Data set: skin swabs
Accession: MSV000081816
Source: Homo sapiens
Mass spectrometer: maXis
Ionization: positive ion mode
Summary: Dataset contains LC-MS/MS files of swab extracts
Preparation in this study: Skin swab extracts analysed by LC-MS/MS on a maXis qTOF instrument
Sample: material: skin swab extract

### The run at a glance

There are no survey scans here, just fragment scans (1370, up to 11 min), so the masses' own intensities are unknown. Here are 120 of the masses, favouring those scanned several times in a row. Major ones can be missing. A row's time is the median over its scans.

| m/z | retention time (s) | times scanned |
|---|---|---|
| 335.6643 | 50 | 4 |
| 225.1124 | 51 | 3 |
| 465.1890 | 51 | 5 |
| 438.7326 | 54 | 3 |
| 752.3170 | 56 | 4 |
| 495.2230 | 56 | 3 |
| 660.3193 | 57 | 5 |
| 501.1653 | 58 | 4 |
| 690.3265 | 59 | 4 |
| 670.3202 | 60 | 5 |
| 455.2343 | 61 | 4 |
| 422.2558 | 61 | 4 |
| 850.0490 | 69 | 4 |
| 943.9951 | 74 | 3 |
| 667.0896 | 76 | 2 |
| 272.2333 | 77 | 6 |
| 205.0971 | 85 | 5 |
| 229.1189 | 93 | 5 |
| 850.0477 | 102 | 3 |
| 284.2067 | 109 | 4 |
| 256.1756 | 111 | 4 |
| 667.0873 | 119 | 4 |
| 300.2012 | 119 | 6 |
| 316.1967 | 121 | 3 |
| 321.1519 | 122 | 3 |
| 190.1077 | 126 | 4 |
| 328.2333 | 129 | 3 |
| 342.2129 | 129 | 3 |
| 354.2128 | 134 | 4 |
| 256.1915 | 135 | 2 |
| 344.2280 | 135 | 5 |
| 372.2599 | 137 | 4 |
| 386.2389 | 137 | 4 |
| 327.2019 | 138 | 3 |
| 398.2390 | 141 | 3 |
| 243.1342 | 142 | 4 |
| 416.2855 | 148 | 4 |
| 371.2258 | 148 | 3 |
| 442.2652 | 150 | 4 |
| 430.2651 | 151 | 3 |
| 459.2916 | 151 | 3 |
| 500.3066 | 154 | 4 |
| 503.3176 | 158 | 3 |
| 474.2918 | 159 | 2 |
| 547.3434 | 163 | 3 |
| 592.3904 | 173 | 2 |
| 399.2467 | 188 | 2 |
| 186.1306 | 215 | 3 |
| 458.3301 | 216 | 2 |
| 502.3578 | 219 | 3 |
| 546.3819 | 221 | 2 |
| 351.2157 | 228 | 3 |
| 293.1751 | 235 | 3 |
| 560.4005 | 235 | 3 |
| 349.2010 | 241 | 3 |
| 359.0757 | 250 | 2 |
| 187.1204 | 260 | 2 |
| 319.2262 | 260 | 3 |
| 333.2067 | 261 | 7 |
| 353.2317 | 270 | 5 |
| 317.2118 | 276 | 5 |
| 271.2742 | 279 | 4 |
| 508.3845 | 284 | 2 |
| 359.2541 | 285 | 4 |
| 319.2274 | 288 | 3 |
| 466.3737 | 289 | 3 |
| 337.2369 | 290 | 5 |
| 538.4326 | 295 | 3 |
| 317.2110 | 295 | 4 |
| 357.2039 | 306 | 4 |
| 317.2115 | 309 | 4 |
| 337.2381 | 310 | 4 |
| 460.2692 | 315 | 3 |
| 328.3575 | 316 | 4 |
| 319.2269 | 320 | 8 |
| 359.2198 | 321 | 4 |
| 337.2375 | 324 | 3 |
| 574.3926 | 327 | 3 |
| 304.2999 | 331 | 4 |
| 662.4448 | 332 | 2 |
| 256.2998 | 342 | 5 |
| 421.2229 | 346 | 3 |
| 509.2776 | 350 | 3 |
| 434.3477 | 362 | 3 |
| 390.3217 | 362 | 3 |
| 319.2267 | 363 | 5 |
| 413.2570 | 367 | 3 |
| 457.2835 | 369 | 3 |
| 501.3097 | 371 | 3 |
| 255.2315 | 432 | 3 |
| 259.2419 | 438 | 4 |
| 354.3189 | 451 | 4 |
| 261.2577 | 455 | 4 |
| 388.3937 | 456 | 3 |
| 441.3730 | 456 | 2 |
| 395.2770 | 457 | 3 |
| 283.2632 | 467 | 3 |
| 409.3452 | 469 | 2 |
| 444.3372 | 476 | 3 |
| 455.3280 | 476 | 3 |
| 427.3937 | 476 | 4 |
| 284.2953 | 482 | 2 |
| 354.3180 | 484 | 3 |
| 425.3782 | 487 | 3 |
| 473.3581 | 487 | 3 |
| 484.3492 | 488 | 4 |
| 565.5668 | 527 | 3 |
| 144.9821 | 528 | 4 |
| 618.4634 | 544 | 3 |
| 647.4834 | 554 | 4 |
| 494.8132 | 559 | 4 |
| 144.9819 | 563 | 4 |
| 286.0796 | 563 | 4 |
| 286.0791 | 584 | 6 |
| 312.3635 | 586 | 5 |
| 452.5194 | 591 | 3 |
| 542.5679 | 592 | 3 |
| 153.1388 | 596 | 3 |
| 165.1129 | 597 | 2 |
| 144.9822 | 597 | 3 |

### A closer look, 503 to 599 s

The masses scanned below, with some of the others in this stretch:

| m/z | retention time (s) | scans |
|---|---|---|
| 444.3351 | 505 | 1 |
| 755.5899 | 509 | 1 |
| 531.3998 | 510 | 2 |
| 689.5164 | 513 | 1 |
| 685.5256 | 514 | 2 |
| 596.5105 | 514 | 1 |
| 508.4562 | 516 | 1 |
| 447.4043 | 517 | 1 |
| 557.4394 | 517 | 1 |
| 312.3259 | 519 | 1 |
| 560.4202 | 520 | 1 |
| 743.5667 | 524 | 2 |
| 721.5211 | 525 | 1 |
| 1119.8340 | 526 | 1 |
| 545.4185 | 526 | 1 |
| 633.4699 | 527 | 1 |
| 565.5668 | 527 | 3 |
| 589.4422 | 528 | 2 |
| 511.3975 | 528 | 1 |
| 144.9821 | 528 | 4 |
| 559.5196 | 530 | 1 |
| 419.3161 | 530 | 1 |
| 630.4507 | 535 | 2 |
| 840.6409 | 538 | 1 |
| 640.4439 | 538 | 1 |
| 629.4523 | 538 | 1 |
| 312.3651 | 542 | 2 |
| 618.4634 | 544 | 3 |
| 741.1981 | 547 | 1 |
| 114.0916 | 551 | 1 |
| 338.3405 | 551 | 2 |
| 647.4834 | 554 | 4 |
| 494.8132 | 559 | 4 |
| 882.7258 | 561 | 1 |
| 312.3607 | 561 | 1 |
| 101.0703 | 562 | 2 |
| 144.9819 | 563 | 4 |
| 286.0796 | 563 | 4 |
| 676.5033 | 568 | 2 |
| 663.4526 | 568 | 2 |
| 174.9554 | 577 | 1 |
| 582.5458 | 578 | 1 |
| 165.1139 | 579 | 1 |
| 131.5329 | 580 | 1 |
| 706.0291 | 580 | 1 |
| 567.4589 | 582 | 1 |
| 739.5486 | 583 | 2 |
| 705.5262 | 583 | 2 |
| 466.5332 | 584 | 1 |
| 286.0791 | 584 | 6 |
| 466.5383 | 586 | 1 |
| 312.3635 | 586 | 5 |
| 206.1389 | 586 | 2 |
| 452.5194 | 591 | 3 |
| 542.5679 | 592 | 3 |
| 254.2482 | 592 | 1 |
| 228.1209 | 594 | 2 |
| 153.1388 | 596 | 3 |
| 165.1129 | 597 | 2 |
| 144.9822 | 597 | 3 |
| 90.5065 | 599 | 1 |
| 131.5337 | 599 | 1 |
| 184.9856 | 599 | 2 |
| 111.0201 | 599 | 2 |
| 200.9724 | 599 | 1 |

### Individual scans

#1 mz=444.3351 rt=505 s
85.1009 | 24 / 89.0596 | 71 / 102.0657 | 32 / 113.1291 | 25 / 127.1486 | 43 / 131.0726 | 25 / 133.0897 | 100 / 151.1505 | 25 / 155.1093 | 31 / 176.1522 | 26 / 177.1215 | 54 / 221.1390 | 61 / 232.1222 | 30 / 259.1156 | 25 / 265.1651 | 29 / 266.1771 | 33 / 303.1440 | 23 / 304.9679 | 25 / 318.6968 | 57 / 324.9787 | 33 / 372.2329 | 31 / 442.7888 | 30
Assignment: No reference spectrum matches. No confident formula. Small ions: 127.1486 C9H19+, 89.0596 C4H9O2+, 85.1009 C6H13+. Often a marker: 89.0596 (polyethylene glycol unit); isomers are possible.

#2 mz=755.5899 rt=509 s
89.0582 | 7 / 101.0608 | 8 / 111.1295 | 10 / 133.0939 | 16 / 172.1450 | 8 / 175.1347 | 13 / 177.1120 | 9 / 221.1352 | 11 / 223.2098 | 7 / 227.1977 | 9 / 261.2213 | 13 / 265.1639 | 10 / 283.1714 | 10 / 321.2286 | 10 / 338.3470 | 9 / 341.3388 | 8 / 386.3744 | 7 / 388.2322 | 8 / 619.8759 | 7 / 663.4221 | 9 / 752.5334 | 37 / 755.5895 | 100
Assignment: Ion formula probably C40H83O12+. A better scan would help confirm this.

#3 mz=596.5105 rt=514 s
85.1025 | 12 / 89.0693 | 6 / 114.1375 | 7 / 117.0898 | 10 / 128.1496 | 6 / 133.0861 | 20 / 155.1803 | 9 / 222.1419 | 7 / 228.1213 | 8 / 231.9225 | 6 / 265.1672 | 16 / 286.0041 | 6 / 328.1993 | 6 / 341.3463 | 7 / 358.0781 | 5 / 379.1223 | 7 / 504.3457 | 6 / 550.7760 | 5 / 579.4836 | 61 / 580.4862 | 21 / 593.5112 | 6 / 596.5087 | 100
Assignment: Likely formula C32H66O8 ([M+NH4]+, ion C32H70NO8+). Confidence 0.87. Class: Organooxygen compounds. A better scan would help confirm this.
Possible structures for C32H66O8 [M+NH4]+ (probability):
- CCCCCCCCCCCCCCCCCCOCCOCCOCCOCCOCCOCCOCCO 0.43
- not listed 0.57
Peak formulas, by exact mass:
- 596.5087: C32H70NO8+ (precursor)
- 579.4836: C32H67O8+
- 328.1993: C13H30NO8+
- 228.1213: C11H18NO4+
- 155.1803: C11H23+
- 117.0898: C6H13O2+
- 85.1025: C6H13+

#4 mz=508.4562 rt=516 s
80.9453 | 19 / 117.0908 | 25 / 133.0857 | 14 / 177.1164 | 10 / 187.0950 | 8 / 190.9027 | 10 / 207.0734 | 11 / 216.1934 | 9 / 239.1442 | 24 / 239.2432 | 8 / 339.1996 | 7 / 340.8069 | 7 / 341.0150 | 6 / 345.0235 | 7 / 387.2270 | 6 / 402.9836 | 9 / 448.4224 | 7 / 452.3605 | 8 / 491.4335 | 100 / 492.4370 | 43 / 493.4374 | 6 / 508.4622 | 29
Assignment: Tentatively 2-[2-[2-[2-(2-octadecoxyethoxy)ethoxy]ethoxy]ethoxy]ethanol, CCCCCCCCCCCCCCCCCCOCCOCCOCCOCCOCCO or a related isomer (C28H58O6, [M+NH4]+). Confidence 0.50. Class: Organooxygen compounds. A better scan would help confirm this.
Possible structures for C28H58O6 [M+NH4]+ (probability):
- 2-[2-[2-[2-(2-octadecoxyethoxy)ethoxy]ethoxy]ethoxy]ethanol, CCCCCCCCCCCCCCCCCCOCCOCCOCCOCCOCCO 0.40
- not listed 0.60
Peak formulas, by exact mass:
- 508.4622: C28H62NO6+ (precursor)
- 491.4335: C28H59O6+
- 216.1934: C12H26NO2+
- 187.0950: C9H15O4+
- 117.0908: C6H13O2+

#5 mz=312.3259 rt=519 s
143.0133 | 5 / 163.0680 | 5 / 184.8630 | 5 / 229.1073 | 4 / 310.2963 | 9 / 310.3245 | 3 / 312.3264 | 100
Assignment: Ion formula probably C20H42NO+. A better scan would help confirm this.

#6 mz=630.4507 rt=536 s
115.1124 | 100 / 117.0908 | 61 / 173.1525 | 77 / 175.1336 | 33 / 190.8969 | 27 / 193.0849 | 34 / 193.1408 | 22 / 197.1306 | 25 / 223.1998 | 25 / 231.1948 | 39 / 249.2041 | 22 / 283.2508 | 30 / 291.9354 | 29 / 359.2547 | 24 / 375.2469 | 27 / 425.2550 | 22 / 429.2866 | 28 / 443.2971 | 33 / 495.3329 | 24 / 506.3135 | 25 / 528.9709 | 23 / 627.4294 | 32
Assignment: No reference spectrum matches. Candidate ion formulas, none certain: C41H60NO4+ 0.17.

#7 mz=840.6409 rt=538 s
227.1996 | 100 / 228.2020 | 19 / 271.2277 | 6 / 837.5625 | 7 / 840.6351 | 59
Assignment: Likely CCCCCCCCCCCC(=O)OCCOCCOCCOCCOCCOCCOCCOCCOCCOCCOC(=O)CCCCCCCCCCC or a close isomer (C44H86O13, [M+NH4]+). Confidence 0.76.
Peak formulas, by exact mass:
- 840.6351: C44H90NO13+ (precursor)
- 271.2277: C16H31O3+
- 227.1996: C14H27O2+

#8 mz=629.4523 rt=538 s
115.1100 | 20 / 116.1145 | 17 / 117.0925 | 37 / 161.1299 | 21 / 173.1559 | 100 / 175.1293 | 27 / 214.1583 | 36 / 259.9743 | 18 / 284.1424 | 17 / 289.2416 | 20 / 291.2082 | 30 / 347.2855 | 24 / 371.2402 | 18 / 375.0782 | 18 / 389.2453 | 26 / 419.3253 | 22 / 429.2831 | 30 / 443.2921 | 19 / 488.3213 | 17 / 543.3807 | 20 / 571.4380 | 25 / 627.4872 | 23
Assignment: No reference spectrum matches. No confident formula. Small ions: 117.0925 C6H13O2+.

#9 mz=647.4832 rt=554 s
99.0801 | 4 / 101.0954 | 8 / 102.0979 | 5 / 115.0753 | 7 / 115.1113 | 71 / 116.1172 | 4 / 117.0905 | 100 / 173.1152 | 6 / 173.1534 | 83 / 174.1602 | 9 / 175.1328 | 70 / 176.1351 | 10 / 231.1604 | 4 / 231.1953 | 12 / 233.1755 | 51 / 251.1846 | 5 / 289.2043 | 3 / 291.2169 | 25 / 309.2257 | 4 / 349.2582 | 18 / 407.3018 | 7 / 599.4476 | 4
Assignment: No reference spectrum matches. Candidate ion formulas, none certain: C39H67O7+ 0.19. Small ions: 174.1602 C8H20N3O+.

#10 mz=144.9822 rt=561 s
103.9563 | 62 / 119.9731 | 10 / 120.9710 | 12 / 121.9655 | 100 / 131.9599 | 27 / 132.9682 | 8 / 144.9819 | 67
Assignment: Likely inorganic or metal-containing ion. Confidence 0.80.

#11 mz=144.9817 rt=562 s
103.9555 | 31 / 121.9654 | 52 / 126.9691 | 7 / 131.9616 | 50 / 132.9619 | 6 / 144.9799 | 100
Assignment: Likely iron adduct ion: FeC3H7NO2+. Confidence 0.95.

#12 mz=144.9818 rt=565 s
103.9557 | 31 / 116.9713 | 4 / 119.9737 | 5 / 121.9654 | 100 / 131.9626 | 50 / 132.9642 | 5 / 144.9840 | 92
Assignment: Likely inorganic or metal-containing ion. Confidence 0.80.

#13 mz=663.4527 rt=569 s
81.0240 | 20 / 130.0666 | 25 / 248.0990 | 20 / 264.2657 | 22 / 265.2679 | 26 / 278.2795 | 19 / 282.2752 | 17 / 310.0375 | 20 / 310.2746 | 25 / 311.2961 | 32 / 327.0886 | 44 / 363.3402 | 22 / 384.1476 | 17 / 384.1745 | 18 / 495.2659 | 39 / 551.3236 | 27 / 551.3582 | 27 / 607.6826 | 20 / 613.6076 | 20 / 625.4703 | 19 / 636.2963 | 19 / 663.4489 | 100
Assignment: Composition C42H64O4P+; not identified further. A better scan would help confirm this. Some main peaks are unassigned, so the spectrum may be mixed.

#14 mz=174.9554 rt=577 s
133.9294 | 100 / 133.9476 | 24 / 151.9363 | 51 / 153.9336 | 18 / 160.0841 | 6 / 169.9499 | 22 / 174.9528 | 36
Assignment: Likely inorganic or metal-containing ion. Confidence 0.80.

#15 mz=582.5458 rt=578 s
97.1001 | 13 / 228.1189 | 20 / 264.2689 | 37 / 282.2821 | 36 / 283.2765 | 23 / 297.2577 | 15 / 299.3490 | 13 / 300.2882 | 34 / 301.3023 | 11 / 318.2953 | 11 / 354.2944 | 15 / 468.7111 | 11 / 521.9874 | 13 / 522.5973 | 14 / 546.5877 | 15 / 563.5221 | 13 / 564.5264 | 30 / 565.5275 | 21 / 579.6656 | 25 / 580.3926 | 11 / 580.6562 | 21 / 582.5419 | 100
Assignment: Composition C36H72NO4+; not identified further.

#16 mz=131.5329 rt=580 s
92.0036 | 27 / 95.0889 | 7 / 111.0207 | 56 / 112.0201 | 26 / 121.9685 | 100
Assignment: Likely inorganic or metal-containing ion. A better scan would help confirm this. Confidence 0.71.

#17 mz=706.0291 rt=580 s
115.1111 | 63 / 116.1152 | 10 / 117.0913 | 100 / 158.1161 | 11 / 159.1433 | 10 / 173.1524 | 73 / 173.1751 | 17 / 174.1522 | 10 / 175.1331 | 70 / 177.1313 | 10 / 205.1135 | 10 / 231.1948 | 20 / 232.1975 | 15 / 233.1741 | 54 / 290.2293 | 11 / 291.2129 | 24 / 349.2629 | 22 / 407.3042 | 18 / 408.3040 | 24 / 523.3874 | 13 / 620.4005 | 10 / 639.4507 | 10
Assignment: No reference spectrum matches. No confident formula. Small ions: 173.1751 C8H21N4+.

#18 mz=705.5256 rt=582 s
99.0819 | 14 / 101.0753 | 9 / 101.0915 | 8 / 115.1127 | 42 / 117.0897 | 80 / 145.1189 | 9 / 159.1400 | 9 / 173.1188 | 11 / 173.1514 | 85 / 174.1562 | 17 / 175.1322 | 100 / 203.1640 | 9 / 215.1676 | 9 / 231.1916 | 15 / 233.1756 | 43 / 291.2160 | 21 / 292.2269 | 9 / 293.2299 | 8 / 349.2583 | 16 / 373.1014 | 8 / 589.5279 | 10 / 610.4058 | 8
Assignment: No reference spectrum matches. No confident formula. Small ions: 99.0819 C6H11O+.

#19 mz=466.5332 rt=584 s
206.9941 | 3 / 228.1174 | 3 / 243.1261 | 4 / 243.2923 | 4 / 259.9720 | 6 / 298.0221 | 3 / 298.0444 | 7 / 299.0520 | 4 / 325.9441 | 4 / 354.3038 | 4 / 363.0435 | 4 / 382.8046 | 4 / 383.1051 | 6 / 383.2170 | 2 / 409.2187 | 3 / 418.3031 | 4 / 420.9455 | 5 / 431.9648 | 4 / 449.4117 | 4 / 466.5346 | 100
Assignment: Ion formula probably C32H68N+. A better scan would help confirm this.

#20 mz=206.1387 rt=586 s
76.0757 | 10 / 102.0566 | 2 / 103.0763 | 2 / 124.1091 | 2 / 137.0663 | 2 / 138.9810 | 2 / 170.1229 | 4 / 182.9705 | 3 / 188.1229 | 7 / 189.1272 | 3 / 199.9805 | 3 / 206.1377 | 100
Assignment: Composition C9H20NO4+; not identified further. A better scan would help confirm this.

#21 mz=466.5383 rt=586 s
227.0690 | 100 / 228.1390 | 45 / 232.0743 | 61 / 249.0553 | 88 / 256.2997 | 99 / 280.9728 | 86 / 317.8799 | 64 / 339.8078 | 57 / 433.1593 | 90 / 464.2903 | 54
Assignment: Ion formula probably C32H68N+. A better scan would help confirm this.

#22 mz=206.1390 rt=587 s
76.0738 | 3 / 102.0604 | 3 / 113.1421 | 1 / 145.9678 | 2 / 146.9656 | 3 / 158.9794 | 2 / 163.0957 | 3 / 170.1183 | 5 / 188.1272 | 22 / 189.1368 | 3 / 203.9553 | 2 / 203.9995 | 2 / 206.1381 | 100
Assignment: [M+H]+ of C9H19NO4, probably Dexpanthenol, CC(C)(CO)C(O)C(=O)NCCCO. Confidence 0.88. Class: Fatty Acyls.
Possible structures for C9H19NO4 [M+H]+ (probability):
- Dexpanthenol, CC(C)(CO)C(O)C(=O)NCCCO 0.88
- not listed 0.12
Peak formulas, by exact mass:
- 206.1381: C9H20NO4+ (precursor)
- 188.1272: C9H18NO3+
- 170.1183: C9H16NO2+
- 163.0957: C7H15O4+
- 76.0738: C3H10NO+

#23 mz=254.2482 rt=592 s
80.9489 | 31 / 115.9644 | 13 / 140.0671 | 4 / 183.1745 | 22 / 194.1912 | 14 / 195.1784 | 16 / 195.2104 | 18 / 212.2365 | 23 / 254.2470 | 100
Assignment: Likely formula C16H31NO ([M+H]+, ion C16H32NO+). A better scan would help confirm this. Confidence 0.71.
Possible structures for C16H31NO [M+H]+ (probability):
- N-[(Z)-tetradec-7-enyl]acetamide, CCCCCCC=CCCCCCCNC(C)=O 0.25
- not listed 0.75
Peak formulas, by exact mass:
- 254.2470: C16H32NO+ (precursor)
- 212.2365: C14H30N+
- 195.2104: C14H27+
- 194.1912: C13H24N+
- 183.1745: C12H23O+

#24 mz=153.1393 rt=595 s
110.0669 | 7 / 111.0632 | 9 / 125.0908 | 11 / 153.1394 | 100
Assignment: Composition C9H17N2+; not identified further. A better scan would help confirm this.

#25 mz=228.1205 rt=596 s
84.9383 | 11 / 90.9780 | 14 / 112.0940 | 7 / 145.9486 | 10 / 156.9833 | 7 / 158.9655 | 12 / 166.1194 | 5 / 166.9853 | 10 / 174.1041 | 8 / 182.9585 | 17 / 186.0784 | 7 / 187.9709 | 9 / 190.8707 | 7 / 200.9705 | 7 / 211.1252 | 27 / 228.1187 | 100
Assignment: Composition C9H19NNaO4+; not identified further. Another ion of the same compound would help confirm this.

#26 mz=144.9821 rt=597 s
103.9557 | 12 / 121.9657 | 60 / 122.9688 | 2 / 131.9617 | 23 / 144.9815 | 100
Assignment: Likely inorganic or metal-containing ion. Confidence 0.80.

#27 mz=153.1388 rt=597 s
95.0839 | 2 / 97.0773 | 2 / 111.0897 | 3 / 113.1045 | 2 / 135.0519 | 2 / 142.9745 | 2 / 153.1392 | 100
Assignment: Ion formula probably C9H17N2+. Confidence 0.68.
Peak formulas, by exact mass:
- 153.1392: C9H17N2+ (precursor)
- 111.0897: C6H11N2+
- 97.0773: C5H9N2+
- 95.0839: C7H11+

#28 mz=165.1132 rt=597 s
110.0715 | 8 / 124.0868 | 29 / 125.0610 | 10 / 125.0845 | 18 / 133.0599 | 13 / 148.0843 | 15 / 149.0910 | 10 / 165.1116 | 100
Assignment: Ion formula probably C8H13N4+.

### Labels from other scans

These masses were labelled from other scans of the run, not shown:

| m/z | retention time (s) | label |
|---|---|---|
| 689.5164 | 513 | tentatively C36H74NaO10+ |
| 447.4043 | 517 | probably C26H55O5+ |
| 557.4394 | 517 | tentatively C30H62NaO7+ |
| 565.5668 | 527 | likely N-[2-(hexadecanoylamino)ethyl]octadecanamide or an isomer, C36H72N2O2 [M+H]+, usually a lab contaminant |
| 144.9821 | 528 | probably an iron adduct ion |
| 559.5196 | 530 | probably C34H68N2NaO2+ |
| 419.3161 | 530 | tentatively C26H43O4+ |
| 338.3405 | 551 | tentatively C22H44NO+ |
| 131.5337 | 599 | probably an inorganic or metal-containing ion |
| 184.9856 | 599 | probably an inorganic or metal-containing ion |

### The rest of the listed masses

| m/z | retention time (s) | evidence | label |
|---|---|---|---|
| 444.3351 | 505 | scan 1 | unlabelled |
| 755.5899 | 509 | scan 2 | tentatively C40H83O12+ |
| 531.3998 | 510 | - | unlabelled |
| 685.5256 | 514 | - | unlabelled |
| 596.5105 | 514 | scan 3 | probably C32H66O8 [M+NH4]+ |
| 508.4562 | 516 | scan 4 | tentatively 2-[2-[2-[2-(2-octadecoxyethoxy)ethoxy]ethoxy]ethoxy]ethanol or an isomer, C28H58O6 [M+NH4]+, usually a lab contaminant |
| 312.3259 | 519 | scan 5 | tentatively C20H42NO+ |
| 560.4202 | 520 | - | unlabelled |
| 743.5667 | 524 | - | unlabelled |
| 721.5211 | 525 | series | likely an ethoxylated polymer, one of a series with steps of C2H4O |
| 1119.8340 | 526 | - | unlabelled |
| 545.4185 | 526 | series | likely an ethoxylated polymer, one of a series with steps of C2H4O |
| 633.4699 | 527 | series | likely an ethoxylated polymer, one of a series with steps of C2H4O |
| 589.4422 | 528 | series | likely an ethoxylated polymer, one of a series with steps of C2H4O |
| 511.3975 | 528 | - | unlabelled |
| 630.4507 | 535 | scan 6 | unlabelled |
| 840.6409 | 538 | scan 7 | likely CCCCCCCCCCCC(=O)OCCOCCOCCOCCOCCOCCOCCOCCOCCOCCOC(=O)CCCCCCCCCCC or an isomer, C44H86O13 [M+NH4]+, usually a lab contaminant |
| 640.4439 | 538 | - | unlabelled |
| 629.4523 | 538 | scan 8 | unlabelled |
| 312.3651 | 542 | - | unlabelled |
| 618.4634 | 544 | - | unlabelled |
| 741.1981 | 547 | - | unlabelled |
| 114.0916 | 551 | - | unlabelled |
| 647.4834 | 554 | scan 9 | unlabelled |
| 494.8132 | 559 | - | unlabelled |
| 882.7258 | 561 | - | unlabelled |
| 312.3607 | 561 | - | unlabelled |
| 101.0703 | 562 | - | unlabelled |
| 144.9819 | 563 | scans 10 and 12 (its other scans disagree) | probably an inorganic or metal-containing ion |
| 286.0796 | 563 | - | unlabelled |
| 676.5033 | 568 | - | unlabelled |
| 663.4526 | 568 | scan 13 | probably C42H64O4P+ (the spectrum may be mixed) |
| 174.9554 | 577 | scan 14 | probably an inorganic or metal-containing ion |
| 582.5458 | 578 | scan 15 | probably C36H72NO4+ |
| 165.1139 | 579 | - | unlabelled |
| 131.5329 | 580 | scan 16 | probably an inorganic or metal-containing ion |
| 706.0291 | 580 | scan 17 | unlabelled |
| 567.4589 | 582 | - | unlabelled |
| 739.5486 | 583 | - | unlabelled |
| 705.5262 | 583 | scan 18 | unlabelled |
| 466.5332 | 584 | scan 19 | tentatively C32H68N+ |
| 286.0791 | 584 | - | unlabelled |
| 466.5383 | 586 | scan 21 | tentatively C32H68N+ |
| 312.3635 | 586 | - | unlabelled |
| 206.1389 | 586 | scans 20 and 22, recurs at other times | likely Dexpanthenol, C9H19NO4 [M+H]+ (perhaps background, or a peak's tail) |
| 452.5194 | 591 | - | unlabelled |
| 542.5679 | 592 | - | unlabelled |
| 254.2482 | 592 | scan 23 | probably C16H31NO [M+H]+ |
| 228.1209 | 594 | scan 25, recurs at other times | probably C9H19NNaO4+ (perhaps background, or a peak's tail) |
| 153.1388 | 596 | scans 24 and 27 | probably C9H17N2+ |
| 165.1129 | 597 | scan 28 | tentatively C8H13N4+ |
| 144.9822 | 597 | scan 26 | probably an inorganic or metal-containing ion |
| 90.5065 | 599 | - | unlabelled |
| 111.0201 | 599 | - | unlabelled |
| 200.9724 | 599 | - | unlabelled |